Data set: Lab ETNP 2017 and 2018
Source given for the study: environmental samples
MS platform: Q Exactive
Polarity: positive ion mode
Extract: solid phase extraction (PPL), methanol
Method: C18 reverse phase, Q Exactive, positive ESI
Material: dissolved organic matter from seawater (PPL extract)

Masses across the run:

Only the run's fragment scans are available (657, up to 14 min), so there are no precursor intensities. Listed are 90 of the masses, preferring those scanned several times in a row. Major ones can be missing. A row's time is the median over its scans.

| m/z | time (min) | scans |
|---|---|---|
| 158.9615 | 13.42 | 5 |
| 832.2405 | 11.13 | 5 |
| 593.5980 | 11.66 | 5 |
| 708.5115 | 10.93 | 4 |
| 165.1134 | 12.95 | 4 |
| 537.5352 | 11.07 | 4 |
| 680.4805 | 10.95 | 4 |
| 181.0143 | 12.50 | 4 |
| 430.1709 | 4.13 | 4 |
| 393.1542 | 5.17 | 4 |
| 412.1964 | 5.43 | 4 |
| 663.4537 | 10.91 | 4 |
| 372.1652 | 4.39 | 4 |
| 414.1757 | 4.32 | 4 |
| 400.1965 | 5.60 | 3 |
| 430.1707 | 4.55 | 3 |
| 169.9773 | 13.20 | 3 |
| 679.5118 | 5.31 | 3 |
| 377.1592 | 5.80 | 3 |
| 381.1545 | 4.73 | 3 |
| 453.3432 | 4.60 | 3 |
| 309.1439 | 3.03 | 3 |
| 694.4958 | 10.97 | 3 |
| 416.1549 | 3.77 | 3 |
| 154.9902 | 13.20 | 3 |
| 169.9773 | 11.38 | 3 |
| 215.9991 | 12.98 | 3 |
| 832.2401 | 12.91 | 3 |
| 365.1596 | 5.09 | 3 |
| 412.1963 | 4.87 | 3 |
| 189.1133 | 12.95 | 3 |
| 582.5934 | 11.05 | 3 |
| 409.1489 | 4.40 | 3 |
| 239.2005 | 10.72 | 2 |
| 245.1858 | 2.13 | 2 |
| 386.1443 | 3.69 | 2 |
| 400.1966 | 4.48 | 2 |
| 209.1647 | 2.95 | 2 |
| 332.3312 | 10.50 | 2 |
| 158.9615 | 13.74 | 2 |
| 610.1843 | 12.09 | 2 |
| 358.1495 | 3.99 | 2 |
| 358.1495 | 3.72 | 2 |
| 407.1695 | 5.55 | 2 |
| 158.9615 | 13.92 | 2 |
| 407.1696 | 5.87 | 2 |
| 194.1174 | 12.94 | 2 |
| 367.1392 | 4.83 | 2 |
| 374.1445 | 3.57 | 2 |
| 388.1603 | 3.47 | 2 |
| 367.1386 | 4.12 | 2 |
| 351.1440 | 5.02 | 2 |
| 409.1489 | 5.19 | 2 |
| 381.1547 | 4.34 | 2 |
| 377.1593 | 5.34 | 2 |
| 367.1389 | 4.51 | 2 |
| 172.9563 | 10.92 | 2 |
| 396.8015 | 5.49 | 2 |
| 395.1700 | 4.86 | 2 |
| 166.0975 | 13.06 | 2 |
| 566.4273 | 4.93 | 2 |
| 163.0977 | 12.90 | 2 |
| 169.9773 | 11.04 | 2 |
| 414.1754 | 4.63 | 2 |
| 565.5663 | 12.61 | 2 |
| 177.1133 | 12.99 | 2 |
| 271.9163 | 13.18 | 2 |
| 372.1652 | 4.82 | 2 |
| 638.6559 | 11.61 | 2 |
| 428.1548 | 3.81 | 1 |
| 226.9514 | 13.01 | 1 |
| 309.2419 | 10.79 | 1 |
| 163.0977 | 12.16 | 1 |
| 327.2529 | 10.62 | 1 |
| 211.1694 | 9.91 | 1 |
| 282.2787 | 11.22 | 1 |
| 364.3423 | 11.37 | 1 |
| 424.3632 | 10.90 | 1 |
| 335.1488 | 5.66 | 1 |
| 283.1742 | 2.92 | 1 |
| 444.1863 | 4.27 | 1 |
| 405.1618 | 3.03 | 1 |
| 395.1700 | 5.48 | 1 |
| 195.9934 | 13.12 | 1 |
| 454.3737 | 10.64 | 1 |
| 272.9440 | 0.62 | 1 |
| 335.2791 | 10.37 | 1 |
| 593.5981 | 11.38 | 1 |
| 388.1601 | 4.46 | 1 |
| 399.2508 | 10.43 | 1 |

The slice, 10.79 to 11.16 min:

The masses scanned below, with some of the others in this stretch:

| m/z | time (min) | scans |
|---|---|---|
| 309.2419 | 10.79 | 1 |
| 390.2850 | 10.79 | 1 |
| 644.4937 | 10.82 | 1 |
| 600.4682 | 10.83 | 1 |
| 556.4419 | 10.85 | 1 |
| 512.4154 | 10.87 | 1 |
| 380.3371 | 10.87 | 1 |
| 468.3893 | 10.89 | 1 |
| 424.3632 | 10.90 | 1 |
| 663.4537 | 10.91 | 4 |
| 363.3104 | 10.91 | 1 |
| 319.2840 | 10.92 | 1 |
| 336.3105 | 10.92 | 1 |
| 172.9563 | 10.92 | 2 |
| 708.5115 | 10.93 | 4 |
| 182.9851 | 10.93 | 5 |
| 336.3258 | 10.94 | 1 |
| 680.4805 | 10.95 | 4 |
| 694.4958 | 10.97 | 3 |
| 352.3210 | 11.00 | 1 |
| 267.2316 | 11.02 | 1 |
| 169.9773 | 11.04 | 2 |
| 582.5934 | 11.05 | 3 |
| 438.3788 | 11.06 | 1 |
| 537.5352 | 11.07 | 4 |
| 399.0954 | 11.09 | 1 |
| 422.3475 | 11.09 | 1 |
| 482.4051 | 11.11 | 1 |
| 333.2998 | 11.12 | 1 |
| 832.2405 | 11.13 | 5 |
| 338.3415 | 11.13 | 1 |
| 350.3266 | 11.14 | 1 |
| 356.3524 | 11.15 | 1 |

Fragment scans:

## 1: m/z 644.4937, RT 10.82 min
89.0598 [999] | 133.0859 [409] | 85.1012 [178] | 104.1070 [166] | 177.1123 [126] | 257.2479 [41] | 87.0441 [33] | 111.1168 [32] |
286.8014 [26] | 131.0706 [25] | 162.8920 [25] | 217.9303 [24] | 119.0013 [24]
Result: Tentatively CCCCCCCCCCCCOCCOCCOCCOCCOCCOCCOCCOCCOCCOCCO or a related isomer (C32H66O11, [M+NH4]+). Class: Organooxygen compounds.
Peaks:
  85.1012 = C6H13+
  89.0598 = C4H9O2+
  133.0859 = C6H13O3+
  177.1123 = C8H17O4+
  257.2479 = C16H33O2+

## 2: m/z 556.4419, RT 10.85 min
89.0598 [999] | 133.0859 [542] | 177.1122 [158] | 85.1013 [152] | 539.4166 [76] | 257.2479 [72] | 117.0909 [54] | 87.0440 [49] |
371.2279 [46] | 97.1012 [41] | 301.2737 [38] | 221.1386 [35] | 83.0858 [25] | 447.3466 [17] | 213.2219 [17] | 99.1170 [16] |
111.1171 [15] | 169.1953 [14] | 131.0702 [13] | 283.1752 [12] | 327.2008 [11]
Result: Tentatively Octaethylene glycol monododecyl ether, CCCCCCCCCCCCOCCOCCOCCOCCOCCOCCOCCOCCO or a related isomer (C28H58O9, [M+NH4]+). Class: Organooxygen compounds.
Peaks:
  85.1013 = C6H13+
  87.0440 = C4H7O2+
  89.0598 = C4H9O2+
  97.1012 = C7H13+
  117.0909 = C6H13O2+
  133.0859 = C6H13O3+
  177.1122 = C8H17O4+
  257.2479 = C16H33O2+
  371.2279 = C16H35O9+
  539.4166 = C28H59O9+

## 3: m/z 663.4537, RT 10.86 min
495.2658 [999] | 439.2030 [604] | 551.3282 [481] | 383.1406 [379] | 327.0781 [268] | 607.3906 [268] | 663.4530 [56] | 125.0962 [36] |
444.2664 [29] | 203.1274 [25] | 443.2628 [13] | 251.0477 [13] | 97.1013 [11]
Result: Likely Tris(2,4-di-tert-butylphenyl)phosphate, CC(C)(C)c1ccc(OP(=O)(Oc2ccc(C(C)(C)C)cc2C(C)(C)C)Oc2ccc(C(C)(C)C)cc2C(C)(C)C)c(C(C)(C)C)c1 (C42H63O4P, [M+H]+). Class: Organic phosphoric acids and derivatives.
Ranked candidates for C42H63O4P [M+H]+:
  Tris(2,4-di-tert-butylphenyl)phosphate, CC(C)(C)c1ccc(OP(=O)(Oc2ccc(C(C)(C)C)cc2C(C)(C)C)Oc2ccc(C(C)(C)C)cc2C(C)(C)C)c(C(C)(C)C)c1 (0.77)
  tris(3,5-ditert-butylphenyl) phosphate, CC(C)(C)c1cc(OP(=O)(Oc2cc(C(C)(C)C)cc(C(C)(C)C)c2)Oc2cc(C(C)(C)C)cc(C(C)(C)C)c2)cc(C(C)(C)C)c1 (0.04)
  none of these (0.19)
Peaks:
  327.0781 = C18H16O4P+
  383.1406 = C22H24O4P+
  439.2030 = C26H32O4P+
  495.2658 = C30H40O4P+
  551.3282 = C34H48O4P+
  607.3906 = C38H56O4P+
  663.4530 = precursor

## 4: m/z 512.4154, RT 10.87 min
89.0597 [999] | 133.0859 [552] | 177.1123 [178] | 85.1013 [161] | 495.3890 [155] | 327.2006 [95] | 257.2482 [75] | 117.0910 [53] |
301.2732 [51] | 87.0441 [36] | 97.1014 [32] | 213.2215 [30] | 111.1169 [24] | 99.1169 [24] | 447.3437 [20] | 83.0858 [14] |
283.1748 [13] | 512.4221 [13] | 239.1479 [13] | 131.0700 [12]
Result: Likely Dodecylheptaglycol, CCCCCCCCCCCCOCCOCCOCCOCCOCCOCCOCCO or a close isomer (C26H54O8, [M+NH4]+). Class: Organooxygen compounds.
Peaks:
  85.1013 = C6H13+
  89.0597 = C4H9O2+
  117.0910 = C6H13O2+
  133.0859 = C6H13O3+
  177.1123 = C8H17O4+
  257.2482 = C16H33O2+
  327.2006 = C14H31O8+
  495.3890 = C26H55O8+

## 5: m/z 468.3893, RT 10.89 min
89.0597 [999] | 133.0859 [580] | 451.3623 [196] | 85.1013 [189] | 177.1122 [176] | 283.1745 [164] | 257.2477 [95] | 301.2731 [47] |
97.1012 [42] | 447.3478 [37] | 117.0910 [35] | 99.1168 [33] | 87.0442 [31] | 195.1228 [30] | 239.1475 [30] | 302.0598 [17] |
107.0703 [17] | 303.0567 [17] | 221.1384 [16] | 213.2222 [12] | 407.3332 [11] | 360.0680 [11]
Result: Ion C24H54NO7+, likely [M+NH4]+ of C24H50O7; structure open. Class: Organooxygen compounds.
Ranked candidates for C24H50O7 [M+NH4]+:
  Hexaethylene glycol monododecyl ether, CCCCCCCCCCCCOCCOCCOCCOCCOCCOCCO (0.38)
  CCCCCCCCCCC(C)OCCOCCOCCOCCOCCOCCO (in silico) (0.05)
  none of these (0.57)
Peaks:
  85.1013 = C6H13+
  97.1012 = C7H13+
  257.2477 = C16H33O2+
  283.1745 = C12H27O7+
  451.3623 = C24H51O7+

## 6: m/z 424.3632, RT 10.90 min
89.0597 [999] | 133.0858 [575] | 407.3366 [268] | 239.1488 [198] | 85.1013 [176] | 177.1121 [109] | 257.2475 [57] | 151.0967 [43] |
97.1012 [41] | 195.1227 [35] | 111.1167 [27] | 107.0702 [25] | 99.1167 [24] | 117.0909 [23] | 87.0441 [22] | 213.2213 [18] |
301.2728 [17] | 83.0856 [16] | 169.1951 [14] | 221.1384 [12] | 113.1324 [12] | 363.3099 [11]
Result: Likely Laureth-5, CCCCCCCCCCCCOCCOCCOCCOCCOCCO or a close isomer (C22H46O6, [M+NH4]+). Class: Organooxygen compounds.
Peaks:
  85.1013 = C6H13+
  97.1012 = C7H13+
  151.0967 = C6H15O4+
  239.1488 = C10H23O6+
  407.3366 = C22H47O6+

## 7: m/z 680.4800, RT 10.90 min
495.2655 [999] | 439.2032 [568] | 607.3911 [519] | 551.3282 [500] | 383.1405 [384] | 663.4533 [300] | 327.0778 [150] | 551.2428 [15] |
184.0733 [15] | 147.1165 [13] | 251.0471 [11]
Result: Elutes with scan 3, and the two masses fit one molecule, C42H63O4P, as [M+H]+ there and [M+NH4]+ here. Likely Tris(2,4-di-tert-butylphenyl)phosphate, CC(C)(C)c1ccc(OP(=O)(Oc2ccc(C(C)(C)C)cc2C(C)(C)C)Oc2ccc(C(C)(C)C)cc2C(C)(C)C)c(C(C)(C)C)c1 (C42H63O4P, [M+NH4]+). Class: Organic phosphoric acids and derivatives.
Ranked candidates for C42H63O4P [M+NH4]+:
  Tris(2,4-di-tert-butylphenyl)phosphate, CC(C)(C)c1ccc(OP(=O)(Oc2ccc(C(C)(C)C)cc2C(C)(C)C)Oc2ccc(C(C)(C)C)cc2C(C)(C)C)c(C(C)(C)C)c1 (0.84)
  none of these (0.16)
Peaks:
  327.0778 = C18H16O4P+
  383.1405 = C22H24O4P+
  439.2032 = C26H32O4P+
  495.2655 = C30H40O4P+
  551.3282 = C34H48O4P+
  607.3911 = C38H56O4P+
  663.4533 = C42H64O4P+

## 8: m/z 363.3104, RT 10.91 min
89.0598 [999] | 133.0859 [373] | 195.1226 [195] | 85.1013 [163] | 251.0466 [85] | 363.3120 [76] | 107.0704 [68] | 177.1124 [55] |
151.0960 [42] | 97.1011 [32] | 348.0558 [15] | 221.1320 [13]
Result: Tentatively 3,6,9,12-Tetraoxatetracosan-1-ol, CCCCCCCCCCCCOCCOCCOCCOCCO or a related isomer (C20H42O5, [M+H]+).
Ranked candidates for C20H42O5 [M+H]+:
  3,6,9,12-Tetraoxatetracosan-1-ol, CCCCCCCCCCCCOCCOCCOCCOCCO (0.30)
  2-[2-[2-[2-(3-methylundecoxy)ethoxy]ethoxy]ethoxy]ethanol, CCCCCCCCC(C)CCOCCOCCOCCOCCO (0.03)
  none of these (0.67)
Peaks:
  85.1013 = C6H13+
  107.0704 = C4H11O3+
  151.0960 = C6H15O4+
  195.1226 = C8H19O5+
  363.3120 = precursor

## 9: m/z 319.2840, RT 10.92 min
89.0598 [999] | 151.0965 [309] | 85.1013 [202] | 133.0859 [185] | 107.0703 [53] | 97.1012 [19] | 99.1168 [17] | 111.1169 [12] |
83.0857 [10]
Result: [M+H]+ of Triethylene Glycol Monododecyl Ether (C18H38O4); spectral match. CCCCCCCCCCCCOCCOCCOCCO Chain isomers are possible.
Peaks:
  85.1013 = C6H13+
  97.1012 = C7H13+
  99.1168 = C7H15+
  107.0703 = C4H11O3+
  111.1169 = C8H15+
  151.0965 = C6H15O4+

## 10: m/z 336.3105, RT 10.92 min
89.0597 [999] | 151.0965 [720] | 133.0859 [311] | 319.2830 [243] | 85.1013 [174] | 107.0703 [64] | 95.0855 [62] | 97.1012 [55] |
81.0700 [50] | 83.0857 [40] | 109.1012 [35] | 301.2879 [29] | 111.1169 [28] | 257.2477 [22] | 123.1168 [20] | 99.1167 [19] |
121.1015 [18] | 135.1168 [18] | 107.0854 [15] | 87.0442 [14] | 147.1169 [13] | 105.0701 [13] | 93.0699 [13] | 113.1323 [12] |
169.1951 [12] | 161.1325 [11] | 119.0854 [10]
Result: Comes out with scan 9, and together they fit one molecule, C18H38O4, as [M+H]+ there and [M+NH4]+ here. Likely Triethylene Glycol Monododecyl Ether, CCCCCCCCCCCCOCCOCCOCCO or a close isomer (C18H38O4, [M+NH4]+).
Peaks:
  81.0700 = C6H9+
  85.1013 = C6H13+
  95.0855 = C7H11+
  97.1012 = C7H13+
  107.0703 = C4H11O3+
  151.0965 = C6H15O4+
  319.2830 = C18H39O4+

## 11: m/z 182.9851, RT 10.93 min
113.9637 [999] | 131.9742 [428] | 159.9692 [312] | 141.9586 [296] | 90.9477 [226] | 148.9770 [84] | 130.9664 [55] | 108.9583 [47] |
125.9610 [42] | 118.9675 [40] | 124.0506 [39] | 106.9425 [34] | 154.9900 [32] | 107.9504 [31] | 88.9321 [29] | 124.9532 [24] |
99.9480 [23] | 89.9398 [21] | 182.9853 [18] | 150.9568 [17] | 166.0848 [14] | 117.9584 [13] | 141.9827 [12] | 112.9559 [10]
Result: Probably not a sample metabolite as such: iron adduct ion, FeC5H7N2O2+.

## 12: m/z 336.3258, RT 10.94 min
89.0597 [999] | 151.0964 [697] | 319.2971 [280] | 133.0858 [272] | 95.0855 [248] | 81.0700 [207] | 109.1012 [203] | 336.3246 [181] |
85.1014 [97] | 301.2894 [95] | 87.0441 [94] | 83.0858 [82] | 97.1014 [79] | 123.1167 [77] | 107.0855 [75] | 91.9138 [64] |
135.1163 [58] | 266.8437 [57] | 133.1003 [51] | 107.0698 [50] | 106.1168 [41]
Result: Ion formula probably C22H42NO+. This scan alone may not settle the call. Much of the strong signal is not assigned to this ion.

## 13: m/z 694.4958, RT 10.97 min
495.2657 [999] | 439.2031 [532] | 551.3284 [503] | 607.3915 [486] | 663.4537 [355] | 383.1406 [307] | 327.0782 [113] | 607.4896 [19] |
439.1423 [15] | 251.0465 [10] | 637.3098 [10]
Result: Mass differences fit CH5N to 663.4537. Ranked ion formulas (unconfirmed): C43H69NO4P+ 0.12. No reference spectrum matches.

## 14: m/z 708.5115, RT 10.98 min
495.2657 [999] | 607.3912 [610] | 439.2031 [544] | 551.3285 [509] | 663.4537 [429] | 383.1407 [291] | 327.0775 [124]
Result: Mass differences fit C2H7N to 663.4537. Ranked ion formulas (unconfirmed): C44H71NO4P+ 0.12. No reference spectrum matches.

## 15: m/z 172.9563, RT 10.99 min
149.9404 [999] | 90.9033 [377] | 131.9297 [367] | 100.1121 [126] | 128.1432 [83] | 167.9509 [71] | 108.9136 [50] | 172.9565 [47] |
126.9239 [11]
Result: Likely inorganic or metal-containing ion.

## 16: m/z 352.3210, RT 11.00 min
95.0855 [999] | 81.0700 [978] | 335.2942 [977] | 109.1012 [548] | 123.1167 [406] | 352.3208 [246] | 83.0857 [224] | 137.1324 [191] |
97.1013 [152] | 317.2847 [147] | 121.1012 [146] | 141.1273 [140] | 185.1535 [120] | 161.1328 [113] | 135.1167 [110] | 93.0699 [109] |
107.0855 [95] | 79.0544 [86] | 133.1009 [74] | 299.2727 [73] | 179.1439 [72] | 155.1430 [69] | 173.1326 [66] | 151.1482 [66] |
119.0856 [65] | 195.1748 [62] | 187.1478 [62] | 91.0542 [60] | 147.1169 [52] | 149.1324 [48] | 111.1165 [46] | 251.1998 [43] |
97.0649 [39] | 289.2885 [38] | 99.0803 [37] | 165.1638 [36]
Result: A weak lead: FA 22:3, C22H38O2, [M+NH4]+.
Peaks:
  79.0544 = C6H7+
  81.0700 = C6H9+
  83.0857 = C6H11+
  91.0542 = C7H7+
  93.0699 = C7H9+
  95.0855 = C7H11+
  97.1013 = C7H13+
  107.0855 = C8H11+
  109.1012 = C8H13+
  111.1165 = C8H15+
  119.0856 = C9H11+
  121.1012 = C9H13+
  123.1167 = C9H15+
  133.1009 = C10H13+
  135.1167 = C10H15+
  137.1324 = C10H17+
  141.1273 = C9H17O+
  147.1169 = C11H15+
  149.1324 = C11H17+
  151.1482 = C11H19+
  155.1430 = C10H19O+
  161.1328 = C12H17+
  173.1326 = C13H17+
  179.1439 = C12H19O+
  185.1535 = C11H21O2+
  187.1478 = C14H19+
  195.1748 = C13H23O+
  251.1998 = C16H27O2+
  299.2727 = C22H35+
  317.2847 = C22H37O+
  335.2942 = C22H39O2+
  352.3208 = precursor

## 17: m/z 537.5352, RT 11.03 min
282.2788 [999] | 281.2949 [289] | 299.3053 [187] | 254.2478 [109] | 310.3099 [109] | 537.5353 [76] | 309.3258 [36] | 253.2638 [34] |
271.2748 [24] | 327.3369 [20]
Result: Tentatively N-[2-(hexadecanoylamino)ethyl]hexadecanamide, CCCCCCCCCCCCCCCC(=O)NCCNC(=O)CCCCCCCCCCCCCCC or a related isomer (C34H68N2O2, [M+H]+). Class: Fatty Acyls.
Peaks:
  254.2478 = C16H32NO+
  281.2949 = C18H37N2+
  282.2788 = C18H36NO+
  299.3053 = C18H39N2O+
  310.3099 = C20H40NO+
  537.5353 = precursor

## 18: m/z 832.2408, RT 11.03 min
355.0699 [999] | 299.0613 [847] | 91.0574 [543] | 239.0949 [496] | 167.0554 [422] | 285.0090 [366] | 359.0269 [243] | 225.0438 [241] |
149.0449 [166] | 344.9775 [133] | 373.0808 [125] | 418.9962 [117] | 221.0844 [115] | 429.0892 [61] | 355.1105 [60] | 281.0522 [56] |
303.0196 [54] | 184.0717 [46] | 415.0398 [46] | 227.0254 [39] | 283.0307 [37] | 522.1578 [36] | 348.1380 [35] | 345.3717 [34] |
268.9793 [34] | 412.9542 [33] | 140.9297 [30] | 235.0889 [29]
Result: Likely siloxane background ion.

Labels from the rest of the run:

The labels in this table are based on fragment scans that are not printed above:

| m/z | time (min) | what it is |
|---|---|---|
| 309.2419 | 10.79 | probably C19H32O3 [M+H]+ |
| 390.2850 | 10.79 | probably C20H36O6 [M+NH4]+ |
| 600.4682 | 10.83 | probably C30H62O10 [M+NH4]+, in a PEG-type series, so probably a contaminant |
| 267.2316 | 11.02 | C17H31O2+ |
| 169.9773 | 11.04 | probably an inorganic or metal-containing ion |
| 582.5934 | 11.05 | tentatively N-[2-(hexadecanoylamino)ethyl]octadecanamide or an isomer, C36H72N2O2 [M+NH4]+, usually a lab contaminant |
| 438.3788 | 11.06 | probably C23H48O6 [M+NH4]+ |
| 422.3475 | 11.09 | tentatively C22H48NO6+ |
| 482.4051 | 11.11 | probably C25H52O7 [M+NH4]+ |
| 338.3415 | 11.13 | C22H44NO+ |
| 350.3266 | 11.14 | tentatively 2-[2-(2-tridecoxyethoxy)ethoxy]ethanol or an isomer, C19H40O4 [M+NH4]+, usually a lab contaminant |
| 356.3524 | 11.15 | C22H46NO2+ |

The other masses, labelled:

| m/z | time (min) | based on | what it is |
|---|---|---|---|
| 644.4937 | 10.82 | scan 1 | tentatively CCCCCCCCCCCCOCCOCCOCCOCCOCCOCCOCCOCCOCCOCCO or an isomer, C32H66O11 [M+NH4]+, usually a lab contaminant |
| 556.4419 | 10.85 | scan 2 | tentatively Octaethylene glycol monododecyl ether or an isomer, C28H58O9 [M+NH4]+, usually a lab contaminant |
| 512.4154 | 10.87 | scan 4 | likely Dodecylheptaglycol or an isomer, C26H54O8 [M+NH4]+, usually a lab contaminant |
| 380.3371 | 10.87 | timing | probably [M+NH4]+ of the molecule that gives 363.3104 (tentatively 3,6,9,12-Tetraoxatetracosan-1-ol or an isomer), usually a lab contaminant |
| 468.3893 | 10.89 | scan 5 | probably C24H50O7 [M+NH4]+, in a PEG-type series, so probably a contaminant |
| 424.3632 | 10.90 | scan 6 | likely Laureth-5 or an isomer, C22H46O6 [M+NH4]+, usually a lab contaminant |
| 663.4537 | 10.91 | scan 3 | likely Tris(2,4-di-tert-butylphenyl)phosphate, C42H63O4P [M+H]+, usually a lab contaminant |
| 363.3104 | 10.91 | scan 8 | tentatively 3,6,9,12-Tetraoxatetracosan-1-ol or an isomer, C20H42O5 [M+H]+, usually a lab contaminant |
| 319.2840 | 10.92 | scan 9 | putatively Triethylene Glycol Monododecyl Ether or an isomer, C18H38O4 [M+H]+, usually a lab contaminant |
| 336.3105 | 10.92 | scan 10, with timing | probably [M+NH4]+ of the molecule that gives 319.2840 (putatively Triethylene Glycol Monododecyl Ether or an isomer), usually a lab contaminant |
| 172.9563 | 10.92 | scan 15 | probably an inorganic or metal-containing ion |
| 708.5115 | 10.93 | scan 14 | unlabelled |
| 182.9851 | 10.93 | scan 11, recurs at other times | probably an iron adduct ion (perhaps background, or a peak's tail) |
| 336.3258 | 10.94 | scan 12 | tentatively C22H42NO+ (the spectrum may be mixed) |
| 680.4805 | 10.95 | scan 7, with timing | probably [M+NH4]+ of the molecule that gives 663.4537 (likely Tris(2,4-di-tert-butylphenyl)phosphate), usually a lab contaminant |
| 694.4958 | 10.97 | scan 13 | unlabelled |
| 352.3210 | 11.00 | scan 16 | tentatively FA 22:3, C22H38O2 [M+NH4]+ |
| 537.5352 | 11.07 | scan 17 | tentatively N-[2-(hexadecanoylamino)ethyl]hexadecanamide or an isomer, C34H68N2O2 [M+H]+, usually a lab contaminant |
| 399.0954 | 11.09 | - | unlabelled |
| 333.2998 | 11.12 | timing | probably [M+H]+ of the molecule that gives 350.3266 (tentatively 2-[2-(2-tridecoxyethoxy)ethoxy]ethanol or an isomer), usually a lab contaminant |
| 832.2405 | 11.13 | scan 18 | probably a siloxane background ion |

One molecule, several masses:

- At 10.91 min, 2 masses probably come from one molecule, likely Tris(2,4-di-tert-butylphenyl)phosphate (C42H63O4P), usually a lab contaminant: 663.4537 [M+H]+ and 680.4805 [M+NH4]+.
- At 10.91 min, 2 masses probably come from one molecule, tentatively 3,6,9,12-Tetraoxatetracosan-1-ol or an isomer (C20H42O5), usually a lab contaminant: 363.3104 [M+H]+ and 380.3371 [M+NH4]+.
- At 10.92 min, 2 masses probably come from one molecule, putatively Triethylene Glycol Monododecyl Ether or an isomer (C18H38O4), usually a lab contaminant: 319.2840 [M+H]+ and 336.3105 [M+NH4]+.
- At 11.14 min, 2 masses probably come from one molecule, tentatively 2-[2-(2-tridecoxyethoxy)ethoxy]ethanol or an isomer (C19H40O4), usually a lab contaminant: 350.3266 [M+NH4]+ and 333.2998 [M+H]+.